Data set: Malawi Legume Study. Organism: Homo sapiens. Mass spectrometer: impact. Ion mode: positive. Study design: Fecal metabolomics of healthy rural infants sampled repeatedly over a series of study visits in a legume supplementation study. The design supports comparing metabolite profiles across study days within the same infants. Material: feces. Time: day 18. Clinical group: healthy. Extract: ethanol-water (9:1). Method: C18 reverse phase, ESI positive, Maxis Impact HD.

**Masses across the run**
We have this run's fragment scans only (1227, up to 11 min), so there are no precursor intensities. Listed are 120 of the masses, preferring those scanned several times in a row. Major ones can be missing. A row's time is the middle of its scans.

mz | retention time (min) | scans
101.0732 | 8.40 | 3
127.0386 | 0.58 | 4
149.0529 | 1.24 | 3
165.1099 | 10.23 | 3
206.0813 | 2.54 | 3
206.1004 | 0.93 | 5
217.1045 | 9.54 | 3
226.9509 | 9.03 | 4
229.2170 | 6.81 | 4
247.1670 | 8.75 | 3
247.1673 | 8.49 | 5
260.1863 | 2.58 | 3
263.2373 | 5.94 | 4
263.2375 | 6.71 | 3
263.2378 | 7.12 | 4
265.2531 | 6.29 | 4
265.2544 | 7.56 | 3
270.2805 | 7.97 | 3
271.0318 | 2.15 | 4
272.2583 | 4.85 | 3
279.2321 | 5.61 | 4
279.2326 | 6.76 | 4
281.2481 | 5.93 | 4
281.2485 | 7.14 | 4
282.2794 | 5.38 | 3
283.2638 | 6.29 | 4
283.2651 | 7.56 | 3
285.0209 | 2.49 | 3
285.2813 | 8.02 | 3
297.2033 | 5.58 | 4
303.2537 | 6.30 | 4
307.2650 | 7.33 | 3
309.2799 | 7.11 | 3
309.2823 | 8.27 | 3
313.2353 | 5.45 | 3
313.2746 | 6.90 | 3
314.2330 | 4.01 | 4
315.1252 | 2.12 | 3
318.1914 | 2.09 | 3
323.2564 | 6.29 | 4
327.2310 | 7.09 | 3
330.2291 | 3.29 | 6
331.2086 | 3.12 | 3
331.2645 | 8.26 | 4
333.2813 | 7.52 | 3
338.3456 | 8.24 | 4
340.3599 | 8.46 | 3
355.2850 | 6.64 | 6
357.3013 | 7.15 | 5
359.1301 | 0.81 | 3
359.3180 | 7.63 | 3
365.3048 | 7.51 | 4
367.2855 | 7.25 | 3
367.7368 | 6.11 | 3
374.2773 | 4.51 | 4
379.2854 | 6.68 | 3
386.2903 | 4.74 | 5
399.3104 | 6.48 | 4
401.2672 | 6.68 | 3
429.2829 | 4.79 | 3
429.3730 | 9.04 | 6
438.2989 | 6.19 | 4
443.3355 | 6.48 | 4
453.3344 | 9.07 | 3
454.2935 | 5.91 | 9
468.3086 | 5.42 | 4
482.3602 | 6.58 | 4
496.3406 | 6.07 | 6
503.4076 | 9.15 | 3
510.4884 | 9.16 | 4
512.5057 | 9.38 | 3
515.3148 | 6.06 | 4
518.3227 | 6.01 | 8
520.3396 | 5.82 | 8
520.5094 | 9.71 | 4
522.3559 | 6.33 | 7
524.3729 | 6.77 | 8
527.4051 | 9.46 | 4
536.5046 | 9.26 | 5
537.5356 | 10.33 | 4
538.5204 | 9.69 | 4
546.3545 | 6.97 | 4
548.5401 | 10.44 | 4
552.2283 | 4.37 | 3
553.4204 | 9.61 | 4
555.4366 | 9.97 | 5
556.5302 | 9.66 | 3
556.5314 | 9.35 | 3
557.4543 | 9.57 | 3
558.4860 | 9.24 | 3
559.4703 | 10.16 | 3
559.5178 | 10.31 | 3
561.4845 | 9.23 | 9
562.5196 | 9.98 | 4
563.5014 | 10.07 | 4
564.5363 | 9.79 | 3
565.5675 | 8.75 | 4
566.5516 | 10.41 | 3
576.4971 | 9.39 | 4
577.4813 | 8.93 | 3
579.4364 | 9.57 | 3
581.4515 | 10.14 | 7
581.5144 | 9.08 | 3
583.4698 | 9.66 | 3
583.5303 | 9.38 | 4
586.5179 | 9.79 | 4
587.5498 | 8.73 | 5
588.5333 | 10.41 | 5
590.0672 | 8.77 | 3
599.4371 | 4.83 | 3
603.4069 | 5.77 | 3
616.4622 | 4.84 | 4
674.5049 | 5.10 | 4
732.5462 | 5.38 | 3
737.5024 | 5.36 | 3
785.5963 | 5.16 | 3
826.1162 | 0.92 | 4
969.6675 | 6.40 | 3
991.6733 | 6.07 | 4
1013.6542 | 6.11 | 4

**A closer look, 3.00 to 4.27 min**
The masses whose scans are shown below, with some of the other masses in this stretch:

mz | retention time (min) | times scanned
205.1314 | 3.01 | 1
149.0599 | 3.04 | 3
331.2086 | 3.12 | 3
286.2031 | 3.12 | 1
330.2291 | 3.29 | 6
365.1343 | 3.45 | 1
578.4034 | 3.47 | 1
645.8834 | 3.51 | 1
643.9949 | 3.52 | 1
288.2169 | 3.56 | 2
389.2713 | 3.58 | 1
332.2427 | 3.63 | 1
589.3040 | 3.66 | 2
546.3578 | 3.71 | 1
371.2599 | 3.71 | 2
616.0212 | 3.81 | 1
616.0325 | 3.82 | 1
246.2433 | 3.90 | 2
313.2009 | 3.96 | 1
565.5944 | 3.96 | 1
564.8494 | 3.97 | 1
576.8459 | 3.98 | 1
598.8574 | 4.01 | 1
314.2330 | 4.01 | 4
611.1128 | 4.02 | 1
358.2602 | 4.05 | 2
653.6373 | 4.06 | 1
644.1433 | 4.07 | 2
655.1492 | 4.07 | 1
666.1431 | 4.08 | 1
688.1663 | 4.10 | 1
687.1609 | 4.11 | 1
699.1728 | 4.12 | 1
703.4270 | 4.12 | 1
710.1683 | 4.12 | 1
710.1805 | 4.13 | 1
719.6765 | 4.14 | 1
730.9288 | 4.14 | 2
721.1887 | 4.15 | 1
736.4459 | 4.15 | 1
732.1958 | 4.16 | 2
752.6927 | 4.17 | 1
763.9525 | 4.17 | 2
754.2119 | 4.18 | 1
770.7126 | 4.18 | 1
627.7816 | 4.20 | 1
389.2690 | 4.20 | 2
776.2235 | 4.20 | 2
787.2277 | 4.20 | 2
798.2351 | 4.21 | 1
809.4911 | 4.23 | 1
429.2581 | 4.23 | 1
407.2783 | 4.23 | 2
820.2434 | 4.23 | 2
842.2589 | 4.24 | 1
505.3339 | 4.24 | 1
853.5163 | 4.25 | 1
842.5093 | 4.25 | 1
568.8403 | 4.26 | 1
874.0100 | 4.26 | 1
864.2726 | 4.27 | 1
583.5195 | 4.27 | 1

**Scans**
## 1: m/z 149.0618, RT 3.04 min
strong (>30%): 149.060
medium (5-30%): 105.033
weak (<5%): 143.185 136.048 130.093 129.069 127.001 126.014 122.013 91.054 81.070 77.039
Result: Fragments with one fitting formula: 77.039 C6H5+.

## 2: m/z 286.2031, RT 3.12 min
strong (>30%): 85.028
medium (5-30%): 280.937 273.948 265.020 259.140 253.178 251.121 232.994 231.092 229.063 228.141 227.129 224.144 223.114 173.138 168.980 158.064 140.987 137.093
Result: Precursor loses C3H9N to 227.129. Fragments with one fitting formula: 85.028 C4H5O2+.

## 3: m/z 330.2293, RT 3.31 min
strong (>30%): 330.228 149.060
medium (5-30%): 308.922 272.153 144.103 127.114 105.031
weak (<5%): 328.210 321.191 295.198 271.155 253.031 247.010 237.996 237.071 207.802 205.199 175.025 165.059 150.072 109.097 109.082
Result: Tentative composition C17H32NO5+. A better scan would help confirm this.
Peak formulas, by exact mass: 149.060 = C9H9O2+; 330.228 = precursor

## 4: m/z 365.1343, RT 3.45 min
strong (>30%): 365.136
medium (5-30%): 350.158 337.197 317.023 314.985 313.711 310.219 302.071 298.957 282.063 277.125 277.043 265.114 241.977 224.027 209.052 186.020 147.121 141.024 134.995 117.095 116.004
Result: Tentative composition C20H22NaO5+. This ion alone may not settle the call.

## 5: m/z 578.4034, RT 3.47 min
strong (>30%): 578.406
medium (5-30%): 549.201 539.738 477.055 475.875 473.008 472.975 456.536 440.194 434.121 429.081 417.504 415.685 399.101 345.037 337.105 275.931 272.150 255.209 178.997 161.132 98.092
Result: Tentative composition C33H56NO7+. A better scan would help confirm this.

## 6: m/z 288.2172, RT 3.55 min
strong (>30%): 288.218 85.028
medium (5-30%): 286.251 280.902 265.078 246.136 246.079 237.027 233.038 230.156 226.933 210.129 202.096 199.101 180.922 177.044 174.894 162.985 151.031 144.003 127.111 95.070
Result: Composition C15H30NO4+; not identified further.

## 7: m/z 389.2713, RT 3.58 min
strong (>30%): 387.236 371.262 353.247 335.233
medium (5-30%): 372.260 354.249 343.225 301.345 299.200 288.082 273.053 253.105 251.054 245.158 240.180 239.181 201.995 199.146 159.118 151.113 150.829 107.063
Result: Composition C24H37O4+; not identified further. A better scan would help confirm this. Some main peaks are unassigned, so the spectrum may be mixed.

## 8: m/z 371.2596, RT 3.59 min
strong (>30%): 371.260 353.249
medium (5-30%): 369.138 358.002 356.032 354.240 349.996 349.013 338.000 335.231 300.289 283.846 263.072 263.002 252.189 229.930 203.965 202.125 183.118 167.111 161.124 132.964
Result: Tentative composition C24H35O3+.

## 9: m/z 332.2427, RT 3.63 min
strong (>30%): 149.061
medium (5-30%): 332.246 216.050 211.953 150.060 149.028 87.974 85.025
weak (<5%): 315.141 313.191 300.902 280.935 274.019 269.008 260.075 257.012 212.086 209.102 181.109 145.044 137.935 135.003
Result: Tentative composition C17H34NO5+. This ion alone may not settle the call.
Peak formulas, by exact mass: 149.061 = C9H9O2+; 332.246 = precursor

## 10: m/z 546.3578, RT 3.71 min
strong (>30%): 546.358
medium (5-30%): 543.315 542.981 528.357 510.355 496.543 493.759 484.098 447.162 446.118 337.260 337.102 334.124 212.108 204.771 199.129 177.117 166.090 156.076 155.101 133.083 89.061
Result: Tentative composition C30H48N3O6+. A better scan would help confirm this.

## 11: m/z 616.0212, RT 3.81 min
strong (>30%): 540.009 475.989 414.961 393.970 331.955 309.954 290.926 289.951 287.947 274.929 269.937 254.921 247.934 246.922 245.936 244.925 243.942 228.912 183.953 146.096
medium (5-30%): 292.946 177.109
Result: Reads as inorganic or metal-containing ion.

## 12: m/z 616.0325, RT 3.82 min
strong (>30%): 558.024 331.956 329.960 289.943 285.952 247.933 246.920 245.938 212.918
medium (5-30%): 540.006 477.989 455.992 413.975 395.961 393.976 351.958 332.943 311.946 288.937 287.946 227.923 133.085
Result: Reads as inorganic or metal-containing ion.

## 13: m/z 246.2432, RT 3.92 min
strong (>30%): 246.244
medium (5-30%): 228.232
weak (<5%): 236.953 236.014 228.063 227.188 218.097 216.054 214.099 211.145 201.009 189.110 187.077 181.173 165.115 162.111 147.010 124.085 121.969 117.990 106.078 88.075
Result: Composition C14H32NO2+; not identified further.

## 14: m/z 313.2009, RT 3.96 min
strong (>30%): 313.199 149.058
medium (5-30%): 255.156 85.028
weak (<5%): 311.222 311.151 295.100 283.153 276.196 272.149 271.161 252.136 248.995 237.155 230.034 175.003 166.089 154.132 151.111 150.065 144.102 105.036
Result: Tentative composition C17H29O5+. A better scan would help confirm this.

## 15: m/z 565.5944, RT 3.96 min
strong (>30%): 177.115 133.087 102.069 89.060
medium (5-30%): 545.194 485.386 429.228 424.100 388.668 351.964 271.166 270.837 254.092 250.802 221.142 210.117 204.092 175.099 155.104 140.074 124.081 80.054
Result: Fragments with one fitting formula: 133.087 C6H13O3+, 89.060 C4H9O2+. Often a marker: 133.087 (polyethylene glycol unit), 89.060 (polyethylene glycol unit); isomers are possible.

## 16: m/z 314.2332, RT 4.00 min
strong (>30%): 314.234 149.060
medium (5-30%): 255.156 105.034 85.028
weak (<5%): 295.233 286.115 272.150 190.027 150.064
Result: Composition C17H32NO4+; not identified further. A better scan would help confirm this.
Peak formulas, by exact mass: 85.028 = C4H5O2+; 105.034 = C7H5O+; 149.060 = C9H9O2+; 314.234 = precursor

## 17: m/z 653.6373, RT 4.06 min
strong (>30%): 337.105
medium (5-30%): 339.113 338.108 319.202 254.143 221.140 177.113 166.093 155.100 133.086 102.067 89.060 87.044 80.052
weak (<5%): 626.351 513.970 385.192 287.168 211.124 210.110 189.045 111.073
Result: Fragments with one fitting formula: 89.060 C4H9O2+, 87.044 C4H7O2+. Often a marker: 89.060 (polyethylene glycol unit); isomers are possible.

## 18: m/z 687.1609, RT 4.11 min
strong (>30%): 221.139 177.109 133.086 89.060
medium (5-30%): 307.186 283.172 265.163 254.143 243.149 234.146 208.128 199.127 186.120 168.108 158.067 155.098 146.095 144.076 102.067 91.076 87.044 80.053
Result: Fragments with one fitting formula: 144.076 C5H10N3O2+, 91.076 C4H11O2+, 89.060 C4H9O2+, 87.044 C4H7O2+. Often a marker: 89.060 (polyethylene glycol unit); isomers are possible.

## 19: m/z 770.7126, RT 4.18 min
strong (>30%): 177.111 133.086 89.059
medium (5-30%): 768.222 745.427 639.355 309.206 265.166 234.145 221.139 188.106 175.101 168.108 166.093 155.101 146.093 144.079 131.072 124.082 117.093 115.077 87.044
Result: Fragments with one fitting formula: 89.059 C4H9O2+, 87.044 C4H7O2+. Often a marker: 89.059 (polyethylene glycol unit); isomers are possible.

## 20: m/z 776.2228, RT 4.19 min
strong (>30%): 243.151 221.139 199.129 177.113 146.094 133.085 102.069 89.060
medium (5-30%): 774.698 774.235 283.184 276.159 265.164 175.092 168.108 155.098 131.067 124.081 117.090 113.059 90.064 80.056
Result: Tentative composition C32H42NO21+. A better scan would help confirm this.
Peak formulas, by exact mass: 89.060 = C4H9O2+; 117.090 = C6H13O2+; 133.085 = C6H13O3+; 177.113 = C8H17O4+; 221.139 = C10H21O5+; 265.164 = C12H25O6+; 276.159 = C16H22NO3+

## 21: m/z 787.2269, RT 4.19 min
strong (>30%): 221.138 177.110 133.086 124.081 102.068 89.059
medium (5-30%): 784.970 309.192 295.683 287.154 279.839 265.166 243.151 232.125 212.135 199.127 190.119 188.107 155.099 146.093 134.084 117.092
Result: Fragments with one fitting formula: 133.086 C6H13O3+, 117.092 C6H13O2+, 89.059 C4H9O2+. Often a marker: 133.086 (polyethylene glycol unit), 89.059 (polyethylene glycol unit); isomers are possible.

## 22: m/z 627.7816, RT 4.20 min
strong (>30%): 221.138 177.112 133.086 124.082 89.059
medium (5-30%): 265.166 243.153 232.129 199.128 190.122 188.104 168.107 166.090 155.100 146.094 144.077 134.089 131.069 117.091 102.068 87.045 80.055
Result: Fragments with one fitting formula: 133.086 C6H13O3+, 89.059 C4H9O2+, 87.045 C4H7O2+. Often a marker: 133.086 (polyethylene glycol unit), 89.059 (polyethylene glycol unit); isomers are possible.

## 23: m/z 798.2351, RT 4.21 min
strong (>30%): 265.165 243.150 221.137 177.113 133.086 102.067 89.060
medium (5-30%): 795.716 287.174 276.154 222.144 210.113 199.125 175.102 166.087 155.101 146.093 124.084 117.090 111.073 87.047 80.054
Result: Fragments with one fitting formula: 166.087 C9H12NO2+, 89.060 C4H9O2+. Often a marker: 89.060 (polyethylene glycol unit); isomers are possible.

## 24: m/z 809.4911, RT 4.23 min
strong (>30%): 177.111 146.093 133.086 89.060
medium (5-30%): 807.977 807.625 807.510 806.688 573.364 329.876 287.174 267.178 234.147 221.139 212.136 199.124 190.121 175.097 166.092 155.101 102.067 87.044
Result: Fragments with one fitting formula: 133.086 C6H13O3+, 89.060 C4H9O2+, 87.044 C4H7O2+. Often a marker: 133.086 (polyethylene glycol unit), 89.060 (polyethylene glycol unit); isomers are possible.

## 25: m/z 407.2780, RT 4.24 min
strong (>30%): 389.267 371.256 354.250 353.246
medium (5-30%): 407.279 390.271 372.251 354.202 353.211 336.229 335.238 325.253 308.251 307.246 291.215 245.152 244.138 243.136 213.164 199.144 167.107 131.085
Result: Composition C24H39O5+; not identified further. Class: Steroids and steroid derivatives. A better scan would help confirm this.
Peak formulas, by exact mass: 131.085 = C10H11+; 167.107 = C10H15O2+; 213.164 = C16H21+; 245.152 = C16H21O2+; 325.253 = C23H33O+; 335.238 = C24H31O+; 353.246 = C24H33O2+ (3 H2O lost); 389.267 = C24H37O4+ (H2O lost); 407.279 = precursor

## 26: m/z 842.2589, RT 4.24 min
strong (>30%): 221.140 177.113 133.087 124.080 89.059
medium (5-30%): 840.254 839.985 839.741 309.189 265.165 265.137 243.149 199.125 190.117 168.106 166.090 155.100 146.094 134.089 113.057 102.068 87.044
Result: Fragments with one fitting formula: 89.059 C4H9O2+, 87.044 C4H7O2+. Often a marker: 89.059 (polyethylene glycol unit); isomers are possible.

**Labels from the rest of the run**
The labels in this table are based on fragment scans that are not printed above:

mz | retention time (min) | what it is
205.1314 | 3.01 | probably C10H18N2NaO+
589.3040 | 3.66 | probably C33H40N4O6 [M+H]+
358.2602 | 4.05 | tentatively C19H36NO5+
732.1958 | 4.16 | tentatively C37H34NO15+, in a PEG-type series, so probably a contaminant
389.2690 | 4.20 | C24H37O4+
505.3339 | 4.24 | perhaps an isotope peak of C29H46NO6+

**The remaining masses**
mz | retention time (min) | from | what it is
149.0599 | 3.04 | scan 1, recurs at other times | unknown (perhaps background, or a peak's tail)
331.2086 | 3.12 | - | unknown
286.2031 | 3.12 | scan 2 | unknown
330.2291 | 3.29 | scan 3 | tentatively C17H32NO5+
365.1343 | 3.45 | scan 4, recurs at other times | tentatively C20H22NaO5+ (perhaps background, or a peak's tail)
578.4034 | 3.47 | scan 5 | tentatively C33H56NO7+
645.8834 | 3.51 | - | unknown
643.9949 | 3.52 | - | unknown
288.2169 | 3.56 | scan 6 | probably C15H30NO4+
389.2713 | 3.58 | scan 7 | probably C24H37O4+ (the spectrum may be mixed)
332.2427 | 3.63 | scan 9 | tentatively C17H34NO5+
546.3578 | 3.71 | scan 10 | tentatively C30H48N3O6+
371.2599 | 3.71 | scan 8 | tentatively C24H35O3+
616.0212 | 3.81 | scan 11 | probably an inorganic or metal-containing ion
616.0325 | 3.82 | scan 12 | probably an inorganic or metal-containing ion
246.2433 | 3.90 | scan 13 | probably C14H32NO2+
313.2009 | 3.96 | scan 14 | tentatively C17H29O5+
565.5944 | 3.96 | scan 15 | unknown
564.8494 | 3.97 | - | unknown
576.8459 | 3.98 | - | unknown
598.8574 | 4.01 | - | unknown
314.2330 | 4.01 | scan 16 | probably C17H32NO4+
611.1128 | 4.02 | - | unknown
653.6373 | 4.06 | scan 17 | unknown
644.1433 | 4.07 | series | likely an ethoxylated polymer, in a series with steps of C2H4O
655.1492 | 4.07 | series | likely an ethoxylated polymer, in a series with steps of C2H4O
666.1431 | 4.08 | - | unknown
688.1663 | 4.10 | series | likely an ethoxylated polymer, in a series with steps of C2H4O
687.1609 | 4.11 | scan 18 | unknown
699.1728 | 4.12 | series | likely an ethoxylated polymer, in a series with steps of C2H4O
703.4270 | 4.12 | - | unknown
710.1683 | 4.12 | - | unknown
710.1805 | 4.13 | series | likely an ethoxylated polymer, in a series with steps of C2H4O
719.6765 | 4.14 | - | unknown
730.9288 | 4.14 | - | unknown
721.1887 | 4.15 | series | likely an ethoxylated polymer, in a series with steps of C2H4O
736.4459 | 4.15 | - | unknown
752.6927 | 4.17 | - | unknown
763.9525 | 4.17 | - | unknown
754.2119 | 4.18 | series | likely an ethoxylated polymer, in a series with steps of C2H4O
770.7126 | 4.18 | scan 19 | unknown
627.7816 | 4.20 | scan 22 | unknown
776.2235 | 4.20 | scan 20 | tentatively C32H42NO21+, in a PEG-type series, so probably a contaminant
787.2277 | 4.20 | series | likely an ethoxylated polymer, in a series with steps of C2H4O
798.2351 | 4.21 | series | likely an ethoxylated polymer, in a series with steps of C2H4O
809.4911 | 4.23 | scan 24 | unknown
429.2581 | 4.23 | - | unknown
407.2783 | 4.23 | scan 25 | probably C24H39O5+
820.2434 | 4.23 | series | likely an ethoxylated polymer, in a series with steps of C2H4O
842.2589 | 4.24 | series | likely an ethoxylated polymer, in a series with steps of C2H4O
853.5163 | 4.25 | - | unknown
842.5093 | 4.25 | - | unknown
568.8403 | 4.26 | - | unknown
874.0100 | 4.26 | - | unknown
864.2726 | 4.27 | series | likely an ethoxylated polymer, in a series with steps of C2H4O
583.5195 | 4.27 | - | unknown